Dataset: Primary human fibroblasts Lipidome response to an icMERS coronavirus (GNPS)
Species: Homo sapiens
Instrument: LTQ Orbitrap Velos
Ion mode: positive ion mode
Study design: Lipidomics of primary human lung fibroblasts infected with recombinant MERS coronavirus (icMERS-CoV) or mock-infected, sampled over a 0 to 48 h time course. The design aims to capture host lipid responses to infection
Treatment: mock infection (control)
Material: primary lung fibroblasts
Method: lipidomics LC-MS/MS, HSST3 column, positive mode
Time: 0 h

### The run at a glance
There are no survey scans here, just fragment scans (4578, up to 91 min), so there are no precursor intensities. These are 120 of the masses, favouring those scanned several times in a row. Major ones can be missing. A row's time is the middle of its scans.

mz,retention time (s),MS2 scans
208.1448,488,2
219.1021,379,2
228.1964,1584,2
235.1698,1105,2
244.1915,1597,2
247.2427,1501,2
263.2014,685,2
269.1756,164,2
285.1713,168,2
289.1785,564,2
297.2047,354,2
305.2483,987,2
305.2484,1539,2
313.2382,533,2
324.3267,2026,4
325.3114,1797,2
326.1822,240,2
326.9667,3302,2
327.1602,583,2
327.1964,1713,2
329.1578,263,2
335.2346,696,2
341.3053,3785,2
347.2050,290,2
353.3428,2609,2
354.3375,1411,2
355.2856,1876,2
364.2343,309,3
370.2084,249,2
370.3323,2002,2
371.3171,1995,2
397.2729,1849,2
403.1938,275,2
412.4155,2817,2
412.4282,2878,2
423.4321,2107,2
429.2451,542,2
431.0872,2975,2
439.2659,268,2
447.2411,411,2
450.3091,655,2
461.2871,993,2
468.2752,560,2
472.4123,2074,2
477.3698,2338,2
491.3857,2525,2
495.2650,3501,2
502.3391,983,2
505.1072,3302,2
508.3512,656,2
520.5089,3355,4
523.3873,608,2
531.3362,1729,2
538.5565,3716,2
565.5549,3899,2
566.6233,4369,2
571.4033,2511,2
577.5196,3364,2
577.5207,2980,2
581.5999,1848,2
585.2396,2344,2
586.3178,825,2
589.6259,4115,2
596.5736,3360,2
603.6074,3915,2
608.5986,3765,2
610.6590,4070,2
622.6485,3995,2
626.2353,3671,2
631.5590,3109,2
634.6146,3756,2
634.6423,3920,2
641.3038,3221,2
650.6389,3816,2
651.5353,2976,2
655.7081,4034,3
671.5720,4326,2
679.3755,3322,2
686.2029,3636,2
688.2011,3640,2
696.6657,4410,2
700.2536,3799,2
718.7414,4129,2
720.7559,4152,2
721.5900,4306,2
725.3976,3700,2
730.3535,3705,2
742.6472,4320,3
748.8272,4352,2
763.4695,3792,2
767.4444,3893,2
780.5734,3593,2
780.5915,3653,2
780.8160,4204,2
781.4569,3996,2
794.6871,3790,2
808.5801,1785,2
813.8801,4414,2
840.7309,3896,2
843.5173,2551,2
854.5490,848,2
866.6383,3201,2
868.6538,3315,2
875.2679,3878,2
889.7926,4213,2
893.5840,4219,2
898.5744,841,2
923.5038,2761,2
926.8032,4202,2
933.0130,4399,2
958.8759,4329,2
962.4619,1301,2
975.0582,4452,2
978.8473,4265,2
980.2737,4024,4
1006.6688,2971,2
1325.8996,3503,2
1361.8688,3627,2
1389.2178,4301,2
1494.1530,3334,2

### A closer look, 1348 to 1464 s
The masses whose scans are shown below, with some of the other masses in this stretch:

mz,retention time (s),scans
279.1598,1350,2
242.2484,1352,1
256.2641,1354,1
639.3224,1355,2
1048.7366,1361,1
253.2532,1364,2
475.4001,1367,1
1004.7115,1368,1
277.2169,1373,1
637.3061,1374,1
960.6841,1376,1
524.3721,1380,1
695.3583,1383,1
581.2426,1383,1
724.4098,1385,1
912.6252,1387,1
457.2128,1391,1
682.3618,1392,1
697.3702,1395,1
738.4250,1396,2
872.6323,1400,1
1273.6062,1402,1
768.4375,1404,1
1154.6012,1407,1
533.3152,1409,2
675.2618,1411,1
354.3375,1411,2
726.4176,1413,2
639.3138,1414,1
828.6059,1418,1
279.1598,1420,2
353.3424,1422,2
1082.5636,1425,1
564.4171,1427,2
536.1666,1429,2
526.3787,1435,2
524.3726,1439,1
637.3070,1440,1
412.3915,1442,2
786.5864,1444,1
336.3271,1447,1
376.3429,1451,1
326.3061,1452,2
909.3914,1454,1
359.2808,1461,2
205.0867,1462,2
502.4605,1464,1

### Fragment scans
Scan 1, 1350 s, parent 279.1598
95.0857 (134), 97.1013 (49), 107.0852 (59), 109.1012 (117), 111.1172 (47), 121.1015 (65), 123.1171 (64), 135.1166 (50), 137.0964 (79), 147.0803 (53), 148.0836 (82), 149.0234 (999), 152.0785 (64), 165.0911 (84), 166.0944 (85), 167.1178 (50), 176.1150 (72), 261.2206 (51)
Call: C16H23O4+; most likely C16H22O4 as [M+H]+. No structure assigned.
Ranked candidates for C16H22O4 [M+H]+:
- Dibutyl phthalate, CCCCOC(=O)c1ccccc1C(=O)OCCCC 20%
- Diisobutyl phthalate, CC(C)COC(=O)c1ccccc1C(=O)OCC(C)C 11%
- MEHP, CCCCC(CC)COC(=O)c1ccccc1C(=O)O 6%
- Octyl hydrogen phthalate, CCCCCCCCOC(=O)c1ccccc1C(=O)O 4%
- none of these 59%
Peak assignments:
- 95.0857 C7H11+
- 97.1013 C7H13+
- 107.0852 C8H11+
- 109.1012 C8H13+
- 111.1172 C8H15+
- 121.1015 C9H13+
- 123.1171 C9H15+
- 135.1166 C10H15+
- 137.0964 C9H13O+
- 147.0803 C10H11O+
- 149.0234 C8H5O3+
- 165.0911 C10H13O2+

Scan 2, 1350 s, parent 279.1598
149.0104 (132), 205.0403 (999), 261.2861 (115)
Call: The ion is C16H23O4+. This scan alone may not settle the call. Some main peaks are unassigned, so the spectrum may be mixed.

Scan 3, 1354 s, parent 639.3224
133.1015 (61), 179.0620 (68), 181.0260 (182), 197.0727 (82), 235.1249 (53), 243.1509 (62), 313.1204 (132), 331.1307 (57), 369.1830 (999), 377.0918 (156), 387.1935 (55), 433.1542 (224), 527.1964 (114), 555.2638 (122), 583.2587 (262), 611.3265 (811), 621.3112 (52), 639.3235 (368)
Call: Mass differences fit CO to 611.3265, C4H8 to 583.2587. Low-mass fragments fit 133.1015 C10H13+.

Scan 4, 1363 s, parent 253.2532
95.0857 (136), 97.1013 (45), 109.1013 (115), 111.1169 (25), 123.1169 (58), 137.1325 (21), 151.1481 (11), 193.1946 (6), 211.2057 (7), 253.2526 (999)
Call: The ion is C17H33O+.
Ranked candidates for C17H34O2 [M+H-H2O]+:
- 1-hydroxyheptadecan-4-one, CCCCCCCCCCCCCC(=O)CCCO 11%
- 2-hydroxyheptadecan-4-one, CCCCCCCCCCCCCC(=O)CC(C)O 9%
- 4-hydroxyheptadecan-6-one, CCCCCCCCCCCC(=O)CC(O)CCC 9%
- FA 17:0, CCCCCCCCCCCCCCCCC(=O)O 5%
- none of these 66%
Peak assignments:
- 95.0857 C7H11+
- 97.1013 C7H13+
- 109.1013 C8H13+
- 111.1169 C8H15+
- 123.1169 C9H15+
- 137.1325 C10H17+
- 151.1481 C11H19+
- 193.1946 C14H25+
- 211.2057 C14H27O+
- 253.2526 C17H33O+ (precursor)

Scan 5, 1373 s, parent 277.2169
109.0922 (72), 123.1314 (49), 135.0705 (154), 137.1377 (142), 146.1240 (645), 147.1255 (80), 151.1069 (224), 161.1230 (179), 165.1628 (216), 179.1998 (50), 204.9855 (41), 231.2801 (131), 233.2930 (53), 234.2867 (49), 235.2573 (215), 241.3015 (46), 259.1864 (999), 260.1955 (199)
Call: The ion is C18H29O2+. This scan alone may not settle the call. Some main peaks are unassigned, so the spectrum may be mixed.

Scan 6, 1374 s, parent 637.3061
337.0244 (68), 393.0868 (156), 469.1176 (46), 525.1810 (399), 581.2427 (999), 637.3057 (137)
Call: Tentative composition C33H51O8P2+. Another ion of the same compound would help confirm this.
Peak assignments:
- 393.0868 C15H23O8P2+
- 469.1176 C21H27O8P2+
- 525.1810 C25H35O8P2+
- 581.2427 C29H43O8P2+
- 637.3057 C33H51O8P2+ (precursor)

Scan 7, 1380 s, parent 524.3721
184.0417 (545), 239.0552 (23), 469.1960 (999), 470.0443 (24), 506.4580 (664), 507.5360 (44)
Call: The ion is C26H55NO7P+. Some main peaks are unassigned, so the spectrum may be mixed.

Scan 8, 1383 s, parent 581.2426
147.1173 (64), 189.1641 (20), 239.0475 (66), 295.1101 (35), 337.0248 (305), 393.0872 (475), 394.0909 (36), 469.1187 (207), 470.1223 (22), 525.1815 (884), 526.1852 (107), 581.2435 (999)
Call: Mass differences fit C4H8 to 525.1815. Low-mass fragments fit 147.1173 C11H15+.

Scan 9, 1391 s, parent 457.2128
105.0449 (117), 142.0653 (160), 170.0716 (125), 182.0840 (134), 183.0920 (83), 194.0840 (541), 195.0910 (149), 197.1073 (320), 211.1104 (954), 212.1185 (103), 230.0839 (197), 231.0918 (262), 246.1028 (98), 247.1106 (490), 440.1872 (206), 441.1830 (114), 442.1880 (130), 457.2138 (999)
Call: Neutral formula C29H24N6 ([M+H]+); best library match Sudan Black B, SMILES CC1(C)Nc2cccc3c(N=Nc4ccc(N=Nc5ccccc5)c5ccccc45)ccc(c23)N1.
Peak assignments:
- 105.0449 C6H5N2+ (piece *N=Nc1ccccc1)
- 142.0653 C10H8N+
- 170.0716 C10H8N3+
- 182.0840 C12H10N2+•
- 183.0920 C12H11N2+
- 194.0840 C13H10N2+•
- 195.0910 C13H11N2+
- 197.1073 C13H13N2+ (piece *c1ccc2c3c(cccc13)NC(C)(C)N2)
- 211.1104 C13H13N3+•
- 212.1185 C13H14N3+
- 230.0839 C16H10N2+•
- 231.0918 C16H11N2+ (piece *c1ccc(N=Nc2ccccc2)c2ccccc12)
- 246.1028 C16H12N3+
- 247.1106 C16H13N3+•
- 440.1872 C29H22N5+
- 442.1880 C28H22N6+•
- 457.2138 C29H25N6+ (precursor)

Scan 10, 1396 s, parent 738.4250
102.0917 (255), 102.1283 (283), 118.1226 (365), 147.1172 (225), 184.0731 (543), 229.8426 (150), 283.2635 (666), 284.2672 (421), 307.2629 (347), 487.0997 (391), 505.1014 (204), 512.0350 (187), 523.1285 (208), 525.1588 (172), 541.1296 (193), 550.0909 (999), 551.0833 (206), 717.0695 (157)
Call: Low-mass fragments fit 147.1172 C11H15+, 118.1226 C6H16NO+, 102.1283 C6H16N+.

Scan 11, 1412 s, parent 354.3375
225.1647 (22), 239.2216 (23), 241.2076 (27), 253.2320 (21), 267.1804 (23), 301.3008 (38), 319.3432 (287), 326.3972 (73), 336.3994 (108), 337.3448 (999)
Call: Tentative composition C22H44NO2+. Some main peaks are unassigned, so the spectrum may be mixed.

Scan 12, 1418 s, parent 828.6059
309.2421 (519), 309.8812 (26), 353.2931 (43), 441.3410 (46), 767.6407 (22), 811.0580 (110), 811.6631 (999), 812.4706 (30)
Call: The ion is C42H86NO14+. This scan alone may not settle the call. Some main peaks are unassigned, so the spectrum may be mixed.

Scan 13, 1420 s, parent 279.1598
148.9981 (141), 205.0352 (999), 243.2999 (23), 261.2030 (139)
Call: The ion is C16H23O4+. This scan alone may not settle the call. Some main peaks are unassigned, so the spectrum may be mixed.

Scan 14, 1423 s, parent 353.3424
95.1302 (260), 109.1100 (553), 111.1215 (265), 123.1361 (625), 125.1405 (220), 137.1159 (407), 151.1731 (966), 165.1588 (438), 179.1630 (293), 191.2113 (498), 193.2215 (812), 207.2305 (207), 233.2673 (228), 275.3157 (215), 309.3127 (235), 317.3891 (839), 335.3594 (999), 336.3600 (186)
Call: The ion is C23H45O2+. This scan alone may not settle the call. Some main peaks are unassigned, so the spectrum may be mixed.

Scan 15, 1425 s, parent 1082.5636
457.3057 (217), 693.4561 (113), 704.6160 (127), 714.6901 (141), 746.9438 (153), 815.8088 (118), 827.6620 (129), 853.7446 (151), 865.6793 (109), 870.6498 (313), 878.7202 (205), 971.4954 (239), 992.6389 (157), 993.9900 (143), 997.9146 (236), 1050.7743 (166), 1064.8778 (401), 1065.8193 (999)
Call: Tentative composition C51H86NO23+. The selected precursor is its M+2 isotope peak.

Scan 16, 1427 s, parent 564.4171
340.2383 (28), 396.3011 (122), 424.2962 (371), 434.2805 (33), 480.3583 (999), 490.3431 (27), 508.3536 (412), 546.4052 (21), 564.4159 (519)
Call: Tentative composition C35H54N3O3+.
Peak assignments:
- 396.3011 C25H38N3O+
- 424.2962 C26H38N3O2+
- 480.3583 C30H46N3O2+
- 508.3536 C31H46N3O3+
- 564.4159 C35H54N3O3+ (precursor)

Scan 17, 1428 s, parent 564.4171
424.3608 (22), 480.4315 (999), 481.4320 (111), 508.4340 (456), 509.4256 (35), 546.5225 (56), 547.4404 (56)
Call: Formula candidates: C33H59NO4P+ 0.09.

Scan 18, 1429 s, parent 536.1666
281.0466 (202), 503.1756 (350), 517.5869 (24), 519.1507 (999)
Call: Likely siloxane background ion. This scan alone may not settle the call.

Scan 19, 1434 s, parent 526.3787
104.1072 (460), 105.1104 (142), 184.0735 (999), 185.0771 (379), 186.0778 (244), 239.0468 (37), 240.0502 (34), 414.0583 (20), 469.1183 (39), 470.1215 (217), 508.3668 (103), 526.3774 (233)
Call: The ion is C26H55NO7P+. The selected precursor is its M+2 isotope peak.

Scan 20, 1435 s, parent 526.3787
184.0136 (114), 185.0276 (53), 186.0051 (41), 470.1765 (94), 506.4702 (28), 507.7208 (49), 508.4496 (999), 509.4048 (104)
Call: The ion is C26H55NO7P+. The selected precursor is its M+2 isotope peak.

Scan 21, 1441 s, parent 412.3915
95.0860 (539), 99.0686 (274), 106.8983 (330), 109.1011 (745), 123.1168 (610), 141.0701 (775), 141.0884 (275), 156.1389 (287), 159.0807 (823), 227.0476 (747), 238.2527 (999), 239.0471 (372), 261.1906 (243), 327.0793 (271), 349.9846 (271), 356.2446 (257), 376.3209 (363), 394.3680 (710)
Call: Low-mass fragments fit 141.0701 C11H9+, 123.1168 C9H15+, 109.1011 C8H13+, 95.0860 C7H11+.

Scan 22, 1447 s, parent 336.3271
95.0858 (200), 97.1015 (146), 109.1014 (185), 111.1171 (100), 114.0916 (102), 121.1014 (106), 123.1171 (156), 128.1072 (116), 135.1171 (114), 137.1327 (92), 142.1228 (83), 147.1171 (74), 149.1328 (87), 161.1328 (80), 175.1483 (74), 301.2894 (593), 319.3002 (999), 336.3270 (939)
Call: The ion is C22H42NO+.
Peak assignments:
- 95.0858 C7H11+
- 97.1015 C7H13+
- 109.1014 C8H13+
- 111.1171 C8H15+
- 114.0916 C6H12NO+
- 121.1014 C9H13+
- 123.1171 C9H15+
- 128.1072 C7H14NO+
- 135.1171 C10H15+
- 137.1327 C10H17+
- 142.1228 C8H16NO+
- 147.1171 C11H15+
- 149.1328 C11H17+
- 161.1328 C12H17+
- 175.1483 C13H19+
- 301.2894 C22H37+
- 319.3002 C22H39O+
- 336.3270 C22H42NO+ (precursor)

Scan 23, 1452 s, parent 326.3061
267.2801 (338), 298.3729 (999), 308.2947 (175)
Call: The ion is C20H40NO2+. Some main peaks are unassigned, so the spectrum may be mixed.

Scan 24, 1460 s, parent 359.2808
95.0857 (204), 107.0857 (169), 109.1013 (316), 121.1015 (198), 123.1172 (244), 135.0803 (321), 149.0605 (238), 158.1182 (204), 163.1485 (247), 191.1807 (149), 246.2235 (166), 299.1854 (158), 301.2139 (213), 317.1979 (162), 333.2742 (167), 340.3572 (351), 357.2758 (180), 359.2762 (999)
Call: Low-mass fragments fit 123.1172 C9H15+, 121.1015 C9H13+, 109.1013 C8H13+, 107.0857 C8H11+, 95.0857 C7H11+.

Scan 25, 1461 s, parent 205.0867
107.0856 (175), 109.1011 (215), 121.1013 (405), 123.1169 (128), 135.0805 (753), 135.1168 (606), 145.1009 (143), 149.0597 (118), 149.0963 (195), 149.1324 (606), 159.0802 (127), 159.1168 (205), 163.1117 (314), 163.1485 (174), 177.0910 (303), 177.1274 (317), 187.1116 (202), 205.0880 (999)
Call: The ion is C12H13O3+.

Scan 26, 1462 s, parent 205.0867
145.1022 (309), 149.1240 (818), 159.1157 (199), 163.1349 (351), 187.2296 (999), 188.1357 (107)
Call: The ion is C12H13O3+. This scan alone may not settle the call. Some main peaks are unassigned, so the spectrum may be mixed.

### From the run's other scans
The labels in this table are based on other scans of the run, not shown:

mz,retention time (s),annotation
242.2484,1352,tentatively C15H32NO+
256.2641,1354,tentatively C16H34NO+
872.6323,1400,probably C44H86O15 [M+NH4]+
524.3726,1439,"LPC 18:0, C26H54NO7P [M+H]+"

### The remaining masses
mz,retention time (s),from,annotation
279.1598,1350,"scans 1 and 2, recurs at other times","probably C16H22O4 [M+H]+ (perhaps background, or a peak's tail)"
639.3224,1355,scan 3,unknown
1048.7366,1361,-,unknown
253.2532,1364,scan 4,C17H33O+
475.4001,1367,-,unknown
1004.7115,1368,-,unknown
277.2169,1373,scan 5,probably C18H29O2+ (the spectrum may be mixed)
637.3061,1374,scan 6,tentatively C33H51O8P2+
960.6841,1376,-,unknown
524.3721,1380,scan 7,probably C26H55NO7P+ (the spectrum may be mixed)
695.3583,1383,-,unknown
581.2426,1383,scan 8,unknown
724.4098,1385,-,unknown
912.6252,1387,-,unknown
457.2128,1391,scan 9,"putatively Sudan Black B, C29H24N6 [M+H]+, usually a lab contaminant"
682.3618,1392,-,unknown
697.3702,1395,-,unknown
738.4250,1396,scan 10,unknown
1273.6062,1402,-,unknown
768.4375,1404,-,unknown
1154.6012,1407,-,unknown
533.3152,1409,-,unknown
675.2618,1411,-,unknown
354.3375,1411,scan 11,tentatively C22H44NO2+ (the spectrum may be mixed)
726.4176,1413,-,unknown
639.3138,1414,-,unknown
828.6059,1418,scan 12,probably C42H86NO14+ (the spectrum may be mixed)
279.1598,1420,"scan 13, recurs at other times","probably C16H23O4+ (the spectrum may be mixed) (perhaps background, or a peak's tail)"
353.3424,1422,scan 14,probably C23H45O2+ (the spectrum may be mixed)
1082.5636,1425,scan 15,perhaps an isotope peak of C51H86NO23+
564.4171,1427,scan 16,tentatively C35H54N3O3+
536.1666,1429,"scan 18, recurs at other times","probably a siloxane background ion (perhaps background, or a peak's tail)"
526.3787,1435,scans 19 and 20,perhaps an isotope peak of C26H55NO7P+
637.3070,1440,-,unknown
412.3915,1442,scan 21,unknown
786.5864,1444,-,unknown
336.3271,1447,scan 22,C22H42NO+
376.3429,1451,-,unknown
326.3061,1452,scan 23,probably C20H40NO2+ (the spectrum may be mixed)
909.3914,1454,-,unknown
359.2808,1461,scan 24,unknown
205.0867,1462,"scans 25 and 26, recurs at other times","probably C12H13O3+ (perhaps background, or a peak's tail)"
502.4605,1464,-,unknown